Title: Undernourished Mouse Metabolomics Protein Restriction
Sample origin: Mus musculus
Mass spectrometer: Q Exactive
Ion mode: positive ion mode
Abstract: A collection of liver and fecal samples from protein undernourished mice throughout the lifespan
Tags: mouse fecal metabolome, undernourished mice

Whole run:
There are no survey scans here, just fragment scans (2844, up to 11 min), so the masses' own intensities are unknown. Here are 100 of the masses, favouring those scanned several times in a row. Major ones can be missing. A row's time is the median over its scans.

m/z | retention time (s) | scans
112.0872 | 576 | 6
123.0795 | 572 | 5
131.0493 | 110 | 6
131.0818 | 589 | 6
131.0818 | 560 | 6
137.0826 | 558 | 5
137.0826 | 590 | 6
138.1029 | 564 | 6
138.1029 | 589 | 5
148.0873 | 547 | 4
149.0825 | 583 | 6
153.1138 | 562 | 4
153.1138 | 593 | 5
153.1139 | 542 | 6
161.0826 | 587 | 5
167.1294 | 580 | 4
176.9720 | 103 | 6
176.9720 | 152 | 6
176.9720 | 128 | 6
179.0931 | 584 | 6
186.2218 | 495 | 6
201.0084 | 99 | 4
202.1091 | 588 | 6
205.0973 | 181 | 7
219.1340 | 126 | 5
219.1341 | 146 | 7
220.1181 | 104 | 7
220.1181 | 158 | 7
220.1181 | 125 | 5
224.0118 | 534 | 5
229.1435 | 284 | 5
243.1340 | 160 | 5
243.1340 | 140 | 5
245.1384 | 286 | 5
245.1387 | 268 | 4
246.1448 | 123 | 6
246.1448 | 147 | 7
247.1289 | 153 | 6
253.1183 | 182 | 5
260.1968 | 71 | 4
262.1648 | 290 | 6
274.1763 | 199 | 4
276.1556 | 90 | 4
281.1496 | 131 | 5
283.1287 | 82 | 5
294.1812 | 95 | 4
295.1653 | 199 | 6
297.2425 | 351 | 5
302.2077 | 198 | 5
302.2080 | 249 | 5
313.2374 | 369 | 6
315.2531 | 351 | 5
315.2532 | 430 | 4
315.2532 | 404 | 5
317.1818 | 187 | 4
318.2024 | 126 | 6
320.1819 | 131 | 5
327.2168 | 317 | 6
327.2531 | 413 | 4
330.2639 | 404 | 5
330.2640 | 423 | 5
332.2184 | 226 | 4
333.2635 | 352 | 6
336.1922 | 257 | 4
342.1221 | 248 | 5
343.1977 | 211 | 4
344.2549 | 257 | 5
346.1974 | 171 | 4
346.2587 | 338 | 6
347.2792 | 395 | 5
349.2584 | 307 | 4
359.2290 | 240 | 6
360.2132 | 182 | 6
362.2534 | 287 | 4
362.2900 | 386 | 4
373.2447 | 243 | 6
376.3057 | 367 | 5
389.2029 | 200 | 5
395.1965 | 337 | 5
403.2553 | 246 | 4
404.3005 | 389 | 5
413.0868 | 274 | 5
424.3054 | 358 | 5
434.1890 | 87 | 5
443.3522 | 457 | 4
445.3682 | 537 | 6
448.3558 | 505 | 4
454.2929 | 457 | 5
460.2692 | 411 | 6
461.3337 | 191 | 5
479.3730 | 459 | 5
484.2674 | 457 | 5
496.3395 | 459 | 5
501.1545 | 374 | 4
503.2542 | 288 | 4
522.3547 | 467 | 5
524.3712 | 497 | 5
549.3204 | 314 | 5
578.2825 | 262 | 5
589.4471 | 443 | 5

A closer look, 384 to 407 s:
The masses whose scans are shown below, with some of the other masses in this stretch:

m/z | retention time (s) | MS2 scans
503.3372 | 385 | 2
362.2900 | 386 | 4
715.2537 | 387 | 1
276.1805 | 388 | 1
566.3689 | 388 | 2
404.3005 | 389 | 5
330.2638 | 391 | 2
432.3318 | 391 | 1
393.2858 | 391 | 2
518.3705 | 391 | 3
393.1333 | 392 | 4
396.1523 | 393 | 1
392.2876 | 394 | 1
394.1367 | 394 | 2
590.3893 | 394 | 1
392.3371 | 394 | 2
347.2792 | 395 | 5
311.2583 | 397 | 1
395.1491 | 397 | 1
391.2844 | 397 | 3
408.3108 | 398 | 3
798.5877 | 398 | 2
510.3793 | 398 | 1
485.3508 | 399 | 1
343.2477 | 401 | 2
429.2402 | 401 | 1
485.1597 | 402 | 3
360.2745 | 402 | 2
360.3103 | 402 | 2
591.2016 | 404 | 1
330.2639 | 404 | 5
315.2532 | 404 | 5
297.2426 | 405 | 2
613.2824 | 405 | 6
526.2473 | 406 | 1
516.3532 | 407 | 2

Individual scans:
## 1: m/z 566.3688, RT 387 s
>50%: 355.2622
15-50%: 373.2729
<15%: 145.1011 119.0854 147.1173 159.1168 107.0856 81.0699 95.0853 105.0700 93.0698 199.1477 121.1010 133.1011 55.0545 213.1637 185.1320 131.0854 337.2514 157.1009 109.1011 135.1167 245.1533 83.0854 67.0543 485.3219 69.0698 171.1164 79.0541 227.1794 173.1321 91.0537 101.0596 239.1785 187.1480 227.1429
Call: C31H52NO8+; most likely C31H48O8 as [M+NH4]+. No structure assigned. (p = 0.77).
Fragment ions: 55.0545 C4H7+; 81.0699 C6H9+; 93.0698 C7H9+; 95.0853 C7H11+; 105.0700 C8H9+; 107.0856 C8H11+; 109.1011 C8H13+; 119.0854 C9H11+; 121.1010 C9H13+; 131.0854 C10H11+; 133.1011 C10H13+; 135.1167 C10H15+; 145.1011 C11H13+; 147.1173 C11H15+; 157.1009 C12H13+; 159.1168 C12H15+; 185.1320 C14H17+; 199.1477 C15H19+; 213.1637 C16H21+; 245.1533 C16H21O2+; 355.2622 C24H35O2+; 373.2729 C24H37O3+

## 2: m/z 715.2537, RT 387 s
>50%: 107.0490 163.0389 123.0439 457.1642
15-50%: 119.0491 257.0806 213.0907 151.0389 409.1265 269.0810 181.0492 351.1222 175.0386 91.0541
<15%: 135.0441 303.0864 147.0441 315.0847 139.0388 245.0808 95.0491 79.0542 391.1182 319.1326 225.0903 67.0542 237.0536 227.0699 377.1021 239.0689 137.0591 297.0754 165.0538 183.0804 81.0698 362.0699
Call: Best ion formula, uncertain: C43H39O10+. (p = 0.77).
Fragment ions: 67.0542 C5H7+; 79.0542 C6H7+; 81.0698 C6H9+; 91.0541 C7H7+; 95.0491 C6H7O+; 107.0490 C7H7O+; 119.0491 C8H7O+; 123.0439 C7H7O2+; 135.0441 C8H7O2+; 137.0591 C8H9O2+; 139.0388 C7H7O3+; 147.0441 C9H7O2+; 151.0389 C8H7O3+; 163.0389 C9H7O3+; 165.0538 C9H9O3+; 175.0386 C10H7O3+; 181.0492 C9H9O4+; 183.0804 C13H11O+; 213.0907 C14H13O2+; 225.0903 C15H13O2+; 227.0699 C14H11O3+; 237.0536 C15H9O3+; 245.0808 C14H13O4+; 257.0806 C15H13O4+; 269.0810 C16H13O4+; 297.0754 C17H13O5+; 303.0864 C16H15O6+; 319.1326 C21H19O3+; 351.1222 C21H19O5+; 377.1021 C22H17O6+; 391.1182 C23H19O6+; 409.1265 C23H21O7+; 457.1642 C28H25O6+

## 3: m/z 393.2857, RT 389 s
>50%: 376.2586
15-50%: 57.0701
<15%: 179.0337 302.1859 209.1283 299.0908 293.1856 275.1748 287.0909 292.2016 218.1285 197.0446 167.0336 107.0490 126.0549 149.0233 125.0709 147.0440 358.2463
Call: Tentatively CC(C)(C)C(=O)Nc1cc(NC(=O)C(C)(C)C)cc(NC(=O)C(C)(C)C)c1 (C21H33N3O3, [M+NH4]+). (p = 0.69).
Candidates for C21H33N3O3 [M+NH4]+, with the chance of each: CC(C)(C)C(=O)Nc1cc(NC(=O)C(C)(C)C)cc(NC(=O)C(C)(C)C)c1: 69%; CC(C)CC(=O)Nc1cc(NC(=O)C(C)(C)C)cc(NC(=O)C(C)(C)C)c1: 3%; none of these: 28%
Fragment ions: 57.0701 C4H9+; 209.1283 C11H17N2O2+; 275.1748 C16H23N2O2+; 293.1856 C16H25N2O3+; 376.2586 C21H34N3O3+ (NH3 lost)

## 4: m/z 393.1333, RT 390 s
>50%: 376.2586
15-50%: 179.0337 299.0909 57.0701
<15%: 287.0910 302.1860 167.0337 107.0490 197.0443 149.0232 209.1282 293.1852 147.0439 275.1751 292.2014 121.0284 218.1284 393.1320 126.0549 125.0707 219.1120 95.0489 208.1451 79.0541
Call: Composition C23H21O6+; not identified further. Some main peaks are unassigned, so the spectrum may be mixed.

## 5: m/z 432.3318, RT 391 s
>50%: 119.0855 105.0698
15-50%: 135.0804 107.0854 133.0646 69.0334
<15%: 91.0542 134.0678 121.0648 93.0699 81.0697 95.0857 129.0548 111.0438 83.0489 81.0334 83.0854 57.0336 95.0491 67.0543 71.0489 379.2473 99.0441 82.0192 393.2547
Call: Best ion formula, uncertain: C23H46NO6+. This ion alone may not settle the call. (p = 0.83).
Fragment ions: 57.0336 C3H5O+; 67.0543 C5H7+; 69.0334 C4H5O+; 71.0489 C4H7O+; 81.0334 C5H5O+; 81.0697 C6H9+; 83.0489 C5H7O+; 83.0854 C6H11+; 91.0542 C7H7+; 93.0699 C7H9+; 95.0491 C6H7O+; 95.0857 C7H11+; 99.0441 C5H7O2+; 105.0698 C8H9+; 107.0854 C8H11+; 111.0438 C6H7O2+; 119.0855 C9H11+; 121.0648 C8H9O+; 129.0548 C6H9O3+; 133.0646 C9H9O+; 135.0804 C9H11O+

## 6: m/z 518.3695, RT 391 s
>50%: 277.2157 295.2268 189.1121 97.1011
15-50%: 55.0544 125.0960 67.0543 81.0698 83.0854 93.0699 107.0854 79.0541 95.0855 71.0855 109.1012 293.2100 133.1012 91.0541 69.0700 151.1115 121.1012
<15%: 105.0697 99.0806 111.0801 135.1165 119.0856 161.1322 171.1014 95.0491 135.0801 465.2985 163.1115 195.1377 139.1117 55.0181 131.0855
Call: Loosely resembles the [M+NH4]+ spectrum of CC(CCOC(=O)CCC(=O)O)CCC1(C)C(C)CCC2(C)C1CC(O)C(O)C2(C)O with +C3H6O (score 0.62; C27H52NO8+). Formula candidates: C27H52NO8+ 0.74. Under C27H52NO8+: fragments: 295.2268 C18H31O3+, 277.2157 C18H29O2+, 195.1377 C12H19O2+, 189.1121 C9H17O4+, 171.1014 C9H15O3+, 163.1115 C11H15O+, 161.1322 C12H17+, 151.1115 C10H15O+, 139.1117 C9H15O+, 135.1165 C10H15+, 135.0801 C9H11O+, 133.1012 C10H13+, 131.0855 C10H11+, 125.0960 C8H13O+, 121.1012 C9H13+, 119.0856 C9H11+, 111.0801 C7H11O+, 109.1012 C8H13+, 107.0854 C8H11+, 105.0697 C8H9+, 99.0806 C6H11O+, 97.1011 C7H13+, 95.0855 C7H11+, 95.0491 C6H7O+, 93.0699 C7H9+, 91.0541 C7H7+, 83.0854 C6H11+, 81.0698 C6H9+, 79.0541 C6H7+, 71.0855 C5H11+, 69.0700 C5H9+, 67.0543 C5H7+, 55.0544 C4H7+, 55.0181 C3H3O+.

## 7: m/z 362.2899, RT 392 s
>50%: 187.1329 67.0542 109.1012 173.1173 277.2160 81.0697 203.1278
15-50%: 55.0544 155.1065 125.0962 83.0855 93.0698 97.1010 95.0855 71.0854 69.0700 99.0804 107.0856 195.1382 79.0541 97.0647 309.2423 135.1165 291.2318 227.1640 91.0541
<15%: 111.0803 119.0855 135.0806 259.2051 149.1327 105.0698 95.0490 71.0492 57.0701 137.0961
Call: C19H40NO5+; most likely C19H36O5 as [M+NH4]+. No structure assigned. (p = 0.99).
Fragment ions: 55.0544 C4H7+; 57.0701 C4H9+; 67.0542 C5H7+; 69.0700 C5H9+; 71.0492 C4H7O+; 71.0854 C5H11+; 79.0541 C6H7+; 81.0697 C6H9+; 83.0855 C6H11+; 91.0541 C7H7+; 93.0698 C7H9+; 95.0490 C6H7O+; 95.0855 C7H11+; 97.0647 C6H9O+; 97.1010 C7H13+; 99.0804 C6H11O+; 105.0698 C8H9+; 107.0856 C8H11+; 109.1012 C8H13+; 111.0803 C7H11O+; 119.0855 C9H11+; 125.0962 C8H13O+; 135.0806 C9H11O+; 135.1165 C10H15+; 137.0961 C9H13O+; 149.1327 C11H17+; 155.1065 C9H15O2+; 173.1173 C9H17O3+; 187.1329 C10H19O3+; 195.1382 C12H19O2+; 203.1278 C10H19O4+; 259.2051 C18H27O+; 277.2160 C18H29O2+; 291.2318 C19H31O2+; 309.2423 C19H33O3+ (2 H2O + NH3 lost)

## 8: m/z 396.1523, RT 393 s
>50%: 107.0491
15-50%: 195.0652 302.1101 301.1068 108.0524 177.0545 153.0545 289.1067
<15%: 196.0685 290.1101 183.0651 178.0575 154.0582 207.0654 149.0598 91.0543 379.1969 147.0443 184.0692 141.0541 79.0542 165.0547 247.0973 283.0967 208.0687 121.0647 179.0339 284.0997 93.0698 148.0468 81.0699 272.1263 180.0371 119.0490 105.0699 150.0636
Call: Small ions: 153.0545 C8H9O3+, 107.0491 C7H7O+.

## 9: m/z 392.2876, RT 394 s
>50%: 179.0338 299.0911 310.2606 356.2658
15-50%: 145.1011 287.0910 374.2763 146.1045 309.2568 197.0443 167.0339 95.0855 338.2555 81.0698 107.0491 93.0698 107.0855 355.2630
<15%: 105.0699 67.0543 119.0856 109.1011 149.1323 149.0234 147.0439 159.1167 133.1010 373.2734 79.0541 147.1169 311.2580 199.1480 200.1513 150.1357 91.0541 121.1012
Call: [M+H]+ of C24H38O4; probably 12-Ketolithocholic acid, CC(CCC(=O)O)C1CCC2C3CCC4CC(O)CCC4(C)C3CC(=O)C12C or a near isomer. (p = 0.78) Likely class: Steroids and steroid derivatives. What was isolated is the M+1 isotope of that ion.

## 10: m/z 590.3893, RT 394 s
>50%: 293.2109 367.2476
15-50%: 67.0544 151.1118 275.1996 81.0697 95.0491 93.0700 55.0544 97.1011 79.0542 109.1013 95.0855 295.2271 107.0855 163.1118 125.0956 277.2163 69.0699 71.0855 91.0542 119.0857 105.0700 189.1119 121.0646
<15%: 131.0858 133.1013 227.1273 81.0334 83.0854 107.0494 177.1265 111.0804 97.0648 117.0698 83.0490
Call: Best ion formula, uncertain: C30H56NO10+. (p = 0.69).
Fragment ions: 55.0544 C4H7+; 67.0544 C5H7+; 69.0699 C5H9+; 71.0855 C5H11+; 79.0542 C6H7+; 81.0334 C5H5O+; 81.0697 C6H9+; 83.0490 C5H7O+; 83.0854 C6H11+; 91.0542 C7H7+; 93.0700 C7H9+; 95.0491 C6H7O+; 95.0855 C7H11+; 97.0648 C6H9O+; 97.1011 C7H13+; 105.0700 C8H9+; 107.0494 C7H7O+; 107.0855 C8H11+; 109.1013 C8H13+; 111.0804 C7H11O+; 117.0698 C9H9+; 119.0857 C9H11+; 121.0646 C8H9O+; 125.0956 C8H13O+; 131.0858 C10H11+; 133.1013 C10H13+; 151.1118 C10H15O+; 163.1118 C11H15O+; 177.1265 C12H17O+; 189.1119 C9H17O4+; 227.1273 C12H19O4+; 275.1996 C18H27O2+; 277.2163 C18H29O2+; 293.2109 C18H29O3+; 295.2271 C18H31O3+; 367.2476 C21H35O5+

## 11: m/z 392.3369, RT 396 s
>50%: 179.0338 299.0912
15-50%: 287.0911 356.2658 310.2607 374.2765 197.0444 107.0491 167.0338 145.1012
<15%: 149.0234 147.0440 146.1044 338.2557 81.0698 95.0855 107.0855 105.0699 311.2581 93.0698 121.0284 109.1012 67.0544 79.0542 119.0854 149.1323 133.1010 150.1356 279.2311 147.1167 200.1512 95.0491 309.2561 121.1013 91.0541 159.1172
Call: Best ion formula, uncertain: C21H46NO5+.

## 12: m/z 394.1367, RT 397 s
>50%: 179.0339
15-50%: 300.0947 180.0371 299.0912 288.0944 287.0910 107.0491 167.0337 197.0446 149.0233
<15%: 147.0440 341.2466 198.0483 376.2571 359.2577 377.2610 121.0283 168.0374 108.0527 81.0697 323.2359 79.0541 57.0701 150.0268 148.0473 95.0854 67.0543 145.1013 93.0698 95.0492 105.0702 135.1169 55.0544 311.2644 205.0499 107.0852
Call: C23H21O6+; most likely C23H20O6 as [M+H]+. No structure assigned. What was isolated is the M+1 isotope of that ion. (p = 0.90)

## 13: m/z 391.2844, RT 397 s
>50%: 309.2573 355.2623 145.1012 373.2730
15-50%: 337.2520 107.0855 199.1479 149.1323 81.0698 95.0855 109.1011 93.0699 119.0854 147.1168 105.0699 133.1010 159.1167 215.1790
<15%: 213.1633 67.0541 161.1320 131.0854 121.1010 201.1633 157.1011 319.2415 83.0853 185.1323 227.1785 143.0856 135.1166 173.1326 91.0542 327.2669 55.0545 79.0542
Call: 12-Ketolithocholic acid, C24H38O4, [M+H]+, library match (level 2). SMILES CC(CCC(=O)O)C1CCC2C3CCC4CC(O)CCC4(C)C3CC(=O)C12C.
Fragment ions: 79.0542 C6H7+; 81.0698 C6H9+; 91.0542 C7H7+; 93.0699 C7H9+; 95.0855 C7H11+; 105.0699 C8H9+; 107.0855 C8H11+; 109.1011 C8H13+; 119.0854 C9H11+; 121.1010 C9H13+; 131.0854 C10H11+; 133.1010 C10H13+; 135.1166 C10H15+; 143.0856 C11H11+; 145.1012 C11H13+; 147.1168 C11H15+; 149.1323 C11H17+; 157.1011 C12H13+; 159.1167 C12H15+; 161.1320 C12H17+; 173.1326 C13H17+; 185.1323 C14H17+; 199.1479 C15H19+; 201.1633 C15H21+; 213.1633 C16H21+; 215.1790 C16H23+; 227.1785 C17H23+; 309.2573 C23H33+; 319.2415 C24H31+; 337.2520 C24H33O+ (3 H2O lost); 355.2623 C24H35O2+ (2 H2O lost); 373.2730 C24H37O3+ (H2O lost)

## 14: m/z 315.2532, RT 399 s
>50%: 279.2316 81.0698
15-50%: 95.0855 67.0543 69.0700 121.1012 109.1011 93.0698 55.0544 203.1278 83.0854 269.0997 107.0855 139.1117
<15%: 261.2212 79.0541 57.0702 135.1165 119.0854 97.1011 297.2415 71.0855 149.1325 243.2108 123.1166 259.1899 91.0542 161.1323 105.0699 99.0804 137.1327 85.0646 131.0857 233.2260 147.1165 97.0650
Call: Tentatively the lipid FA 18:1;O2 (C18H34O4, [M+H]+). (p = 0.55).
Fragment ions: 55.0544 C4H7+; 57.0702 C4H9+; 67.0543 C5H7+; 69.0700 C5H9+; 71.0855 C5H11+; 79.0541 C6H7+; 81.0698 C6H9+; 83.0854 C6H11+; 85.0646 C5H9O+; 91.0542 C7H7+; 93.0698 C7H9+; 95.0855 C7H11+; 97.0650 C6H9O+; 97.1011 C7H13+; 99.0804 C6H11O+; 105.0699 C8H9+; 107.0855 C8H11+; 109.1011 C8H13+; 119.0854 C9H11+; 121.1012 C9H13+; 123.1166 C9H15+; 131.0857 C10H11+; 135.1165 C10H15+; 137.1327 C10H17+; 139.1117 C9H15O+; 147.1165 C11H15+; 149.1325 C11H17+; 161.1323 C12H17+; 203.1278 C10H19O4+; 233.2260 C17H29+; 243.2108 C18H27+; 259.1899 C14H27O4+ (C4H8 lost); 261.2212 C18H29O+ (3 H2O lost); 279.2316 C18H31O2+ (2 H2O lost); 297.2415 C18H33O3+ (H2O lost)

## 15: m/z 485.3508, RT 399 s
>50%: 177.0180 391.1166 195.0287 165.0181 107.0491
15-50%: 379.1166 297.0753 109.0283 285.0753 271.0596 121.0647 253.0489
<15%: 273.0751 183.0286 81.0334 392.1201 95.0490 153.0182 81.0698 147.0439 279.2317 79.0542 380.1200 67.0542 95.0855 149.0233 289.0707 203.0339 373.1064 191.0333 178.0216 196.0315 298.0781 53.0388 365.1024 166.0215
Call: Small ions: 121.0647 C8H9O+, 109.0283 C6H5O2+, 107.0491 C7H7O+, 95.0490 C6H7O+, 81.0698 C6H9+, 81.0334 C5H5O+, 79.0542 C6H7+.

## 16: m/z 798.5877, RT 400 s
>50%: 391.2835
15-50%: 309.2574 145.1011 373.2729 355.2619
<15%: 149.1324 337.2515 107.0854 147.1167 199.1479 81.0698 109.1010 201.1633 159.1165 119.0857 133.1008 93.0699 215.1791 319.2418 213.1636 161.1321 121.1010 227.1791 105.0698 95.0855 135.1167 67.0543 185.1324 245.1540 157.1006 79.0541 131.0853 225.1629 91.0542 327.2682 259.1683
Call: Comes out with scan 13, and the two masses fit one molecule, C24H38O4, as [M+H]+ there and [2M+NH4]+ here. [2M+NH4]+ of C24H38O4; probably 12-Ketolithocholic acid, CC(CCC(=O)O)C1CCC2C3CCC4CC(O)CCC4(C)C3CC(=O)C12C or a near isomer. This ion alone may not settle the call. (p = 0.78).
Fragment ions: 81.0698 C6H9+; 93.0699 C7H9+; 95.0855 C7H11+; 105.0698 C8H9+; 107.0854 C8H11+; 109.1010 C8H13+; 119.0857 C9H11+; 121.1010 C9H13+; 133.1008 C10H13+; 135.1167 C10H15+; 145.1011 C11H13+; 147.1167 C11H15+; 149.1324 C11H17+; 159.1165 C12H15+; 161.1321 C12H17+; 199.1479 C15H19+; 201.1633 C15H21+; 213.1636 C16H21+; 215.1791 C16H23+; 227.1791 C17H23+; 309.2574 C23H33+; 319.2418 C24H31+; 337.2515 C24H33O+; 355.2619 C24H35O2+; 373.2729 C24H37O3+; 391.2835 C24H39O4+

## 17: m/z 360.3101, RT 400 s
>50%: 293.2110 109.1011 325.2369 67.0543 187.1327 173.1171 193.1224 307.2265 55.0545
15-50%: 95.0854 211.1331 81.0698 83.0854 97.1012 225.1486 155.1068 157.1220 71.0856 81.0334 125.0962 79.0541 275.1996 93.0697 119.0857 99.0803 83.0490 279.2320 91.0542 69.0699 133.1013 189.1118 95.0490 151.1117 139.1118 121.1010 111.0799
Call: Small ions: 173.1171 C9H17O3+, 157.1220 C9H17O2+, 155.1068 C9H15O2+, 151.1117 C10H15O+, 139.1118 C9H15O+, 133.1013 C10H13+, 125.0962 C8H13O+, 121.1010 C9H13+, 119.0857 C9H11+, 111.0799 C7H11O+, 109.1011 C8H13+, 99.0803 C6H11O+, 97.1012 C7H13+, 95.0854 C7H11+, 95.0490 C6H7O+, 93.0697 C7H9+, 91.0542 C7H7+, 83.0854 C6H11+, 83.0490 C5H7O+, 81.0698 C6H9+, 81.0334 C5H5O+, 79.0541 C6H7+, 71.0856 C5H11+, 69.0699 C5H9+, 67.0543 C5H7+, 55.0545 C4H7+. Often a marker: 91.0542 (benzyl or tropylium); isomers are possible.

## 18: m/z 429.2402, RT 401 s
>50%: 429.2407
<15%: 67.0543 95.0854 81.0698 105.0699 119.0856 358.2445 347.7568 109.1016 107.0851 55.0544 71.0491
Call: Elutes with scan 13, and the two masses fit one molecule, C24H38O4, as [M+H]+ there and [M+K]+ here. Tentatively 12-Ketolithocholic acid, CC(CCC(=O)O)C1CCC2C3CCC4CC(O)CCC4(C)C3CC(=O)C12C (C24H38O4, [M+K]+). This ion alone may not settle the call. (p = 0.60).
Fragment ions: 55.0544 C4H7+; 67.0543 C5H7+; 71.0491 C4H7O+; 81.0698 C6H9+; 95.0854 C7H11+; 105.0699 C8H9+; 107.0851 C8H11+; 109.1016 C8H13+; 119.0856 C9H11+; 429.2407 precursor

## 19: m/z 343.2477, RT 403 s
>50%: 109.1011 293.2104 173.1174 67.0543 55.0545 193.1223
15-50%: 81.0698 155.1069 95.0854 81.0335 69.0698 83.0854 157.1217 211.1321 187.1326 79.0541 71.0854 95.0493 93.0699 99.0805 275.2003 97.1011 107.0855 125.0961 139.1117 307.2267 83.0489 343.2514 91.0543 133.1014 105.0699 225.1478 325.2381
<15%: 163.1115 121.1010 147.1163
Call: Tentatively the lipid FA 18:2;O3 methyl ester (C19H34O5, [M+H]+). (p = 0.51).
Fragment ions: 55.0545 C4H7+; 67.0543 C5H7+; 69.0698 C5H9+; 71.0854 C5H11+; 79.0541 C6H7+; 81.0335 C5H5O+; 81.0698 C6H9+; 83.0489 C5H7O+; 83.0854 C6H11+; 91.0543 C7H7+; 93.0699 C7H9+; 95.0493 C6H7O+; 95.0854 C7H11+; 97.1011 C7H13+; 99.0805 C6H11O+; 105.0699 C8H9+; 107.0855 C8H11+; 109.1011 C8H13+; 121.1010 C9H13+; 125.0961 C8H13O+; 133.1014 C10H13+; 139.1117 C9H15O+; 147.1163 C11H15+; 155.1069 C9H15O2+; 157.1217 C9H17O2+; 163.1115 C11H15O+; 173.1174 C9H17O3+; 187.1326 C10H19O3+; 211.1321 C12H19O3+; 225.1478 C13H21O3+; 275.2003 C18H27O2+; 293.2104 C18H29O3+; 307.2267 C19H31O3+ (2 H2O lost); 325.2381 C19H33O4+ (H2O lost); 343.2514 precursor

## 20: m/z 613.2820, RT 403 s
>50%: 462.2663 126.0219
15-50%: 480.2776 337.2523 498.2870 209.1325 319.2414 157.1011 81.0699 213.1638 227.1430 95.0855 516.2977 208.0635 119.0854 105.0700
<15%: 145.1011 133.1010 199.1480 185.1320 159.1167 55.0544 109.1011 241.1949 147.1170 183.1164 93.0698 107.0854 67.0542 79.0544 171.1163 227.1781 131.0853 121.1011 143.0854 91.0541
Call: Composition C26H49N2O10S2+; not identified further. (p = 0.97).
Fragment ions: 55.0544 C4H7+; 67.0542 C5H7+; 79.0544 C6H7+; 81.0699 C6H9+; 91.0541 C7H7+; 93.0698 C7H9+; 95.0855 C7H11+; 105.0700 C8H9+; 107.0854 C8H11+; 109.1011 C8H13+; 119.0854 C9H11+; 121.1011 C9H13+; 126.0219 C2H8NO3S+; 131.0853 C10H11+; 133.1010 C10H13+; 143.0854 C11H11+; 145.1011 C11H13+; 147.1170 C11H15+; 157.1011 C12H13+; 159.1167 C12H15+; 171.1163 C13H15+; 183.1164 C14H15+; 185.1320 C14H17+; 199.1480 C15H19+; 208.0635 C7H14NO4S+; 213.1638 C16H21+; 227.1430 C16H19O+; 241.1949 C18H25+; 516.2977 C26H46NO7S+ (H3NO3S lost)

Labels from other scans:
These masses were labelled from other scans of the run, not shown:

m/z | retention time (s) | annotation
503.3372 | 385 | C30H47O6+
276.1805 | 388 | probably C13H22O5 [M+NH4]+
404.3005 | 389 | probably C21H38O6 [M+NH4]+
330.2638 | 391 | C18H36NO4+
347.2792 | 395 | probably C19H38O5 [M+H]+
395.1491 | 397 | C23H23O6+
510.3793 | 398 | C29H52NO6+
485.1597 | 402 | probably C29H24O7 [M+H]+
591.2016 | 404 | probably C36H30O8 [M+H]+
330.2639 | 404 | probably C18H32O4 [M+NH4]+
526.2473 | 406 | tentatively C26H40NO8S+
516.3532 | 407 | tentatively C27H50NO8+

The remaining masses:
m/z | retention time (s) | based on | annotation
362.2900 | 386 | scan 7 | probably C19H36O5 [M+NH4]+
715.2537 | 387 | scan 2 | tentatively C43H39O10+
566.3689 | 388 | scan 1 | probably C31H48O8 [M+NH4]+
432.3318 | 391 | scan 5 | tentatively C23H46NO6+
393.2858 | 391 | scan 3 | tentatively CC(C)(C)C(=O)Nc1cc(NC(=O)C(C)(C)C)cc(NC(=O)C(C)(C)C)c1, C21H33N3O3 [M+NH4]+, usually a lab contaminant
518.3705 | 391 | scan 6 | no label
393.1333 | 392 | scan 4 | probably C23H21O6+ (the spectrum may be mixed)
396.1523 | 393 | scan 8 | no label
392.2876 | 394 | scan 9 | perhaps an isotope peak of C24H39O4+
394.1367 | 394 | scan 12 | perhaps an isotope peak of C23H21O6+
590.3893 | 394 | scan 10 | tentatively C30H56NO10+
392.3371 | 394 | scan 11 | tentatively C21H46NO5+
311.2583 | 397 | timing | probably [M+H-2H2O]+ of the molecule that gives 347.2792 (C19H38O5)
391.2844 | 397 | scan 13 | putatively 12-Ketolithocholic acid, C24H38O4 [M+H]+
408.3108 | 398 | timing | probably [M+NH4]+ of the molecule that gives 391.2844 (putatively 12-Ketolithocholic acid)
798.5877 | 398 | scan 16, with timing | probably [2M+NH4]+ of the molecule that gives 391.2844 (putatively 12-Ketolithocholic acid)
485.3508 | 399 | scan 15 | no label
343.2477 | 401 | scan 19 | tentatively FA 18:2;O3 methyl ester, C19H34O5 [M+H]+
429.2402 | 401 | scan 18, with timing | probably [M+K]+ of the molecule that gives 391.2844 (putatively 12-Ketolithocholic acid)
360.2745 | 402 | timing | probably [M+NH4]+ of the molecule that gives 343.2477 (tentatively FA 18:2;O3 methyl ester)
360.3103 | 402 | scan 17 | no label
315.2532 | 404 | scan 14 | tentatively FA 18:1;O2, C18H34O4 [M+H]+
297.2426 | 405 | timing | probably [M+H-H2O]+ of the molecule that gives 315.2532 (tentatively FA 18:1;O2)
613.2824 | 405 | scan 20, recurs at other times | C26H49N2O10S2+ (perhaps background, or a peak's tail)

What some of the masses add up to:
- At 395 s, 2 masses probably come from one molecule, C19H38O5: 347.2792 [M+H]+ and 311.2583 [M+H-2H2O]+.
- At 397 s, 4 masses probably come from one molecule, putatively 12-Ketolithocholic acid (C24H38O4): 391.2844 [M+H]+, 408.3108 [M+NH4]+, 429.2402 [M+K]+ and 798.5877 [2M+NH4]+.
- At 401 s, 2 masses probably come from one molecule, tentatively FA 18:2;O3 methyl ester (C19H34O5): 343.2477 [M+H]+ and 360.2745 [M+NH4]+.
- At 404 s, 2 masses probably come from one molecule, tentatively FA 18:1;O2 (C18H34O4): 315.2532 [M+H]+ and 297.2426 [M+H-H2O]+.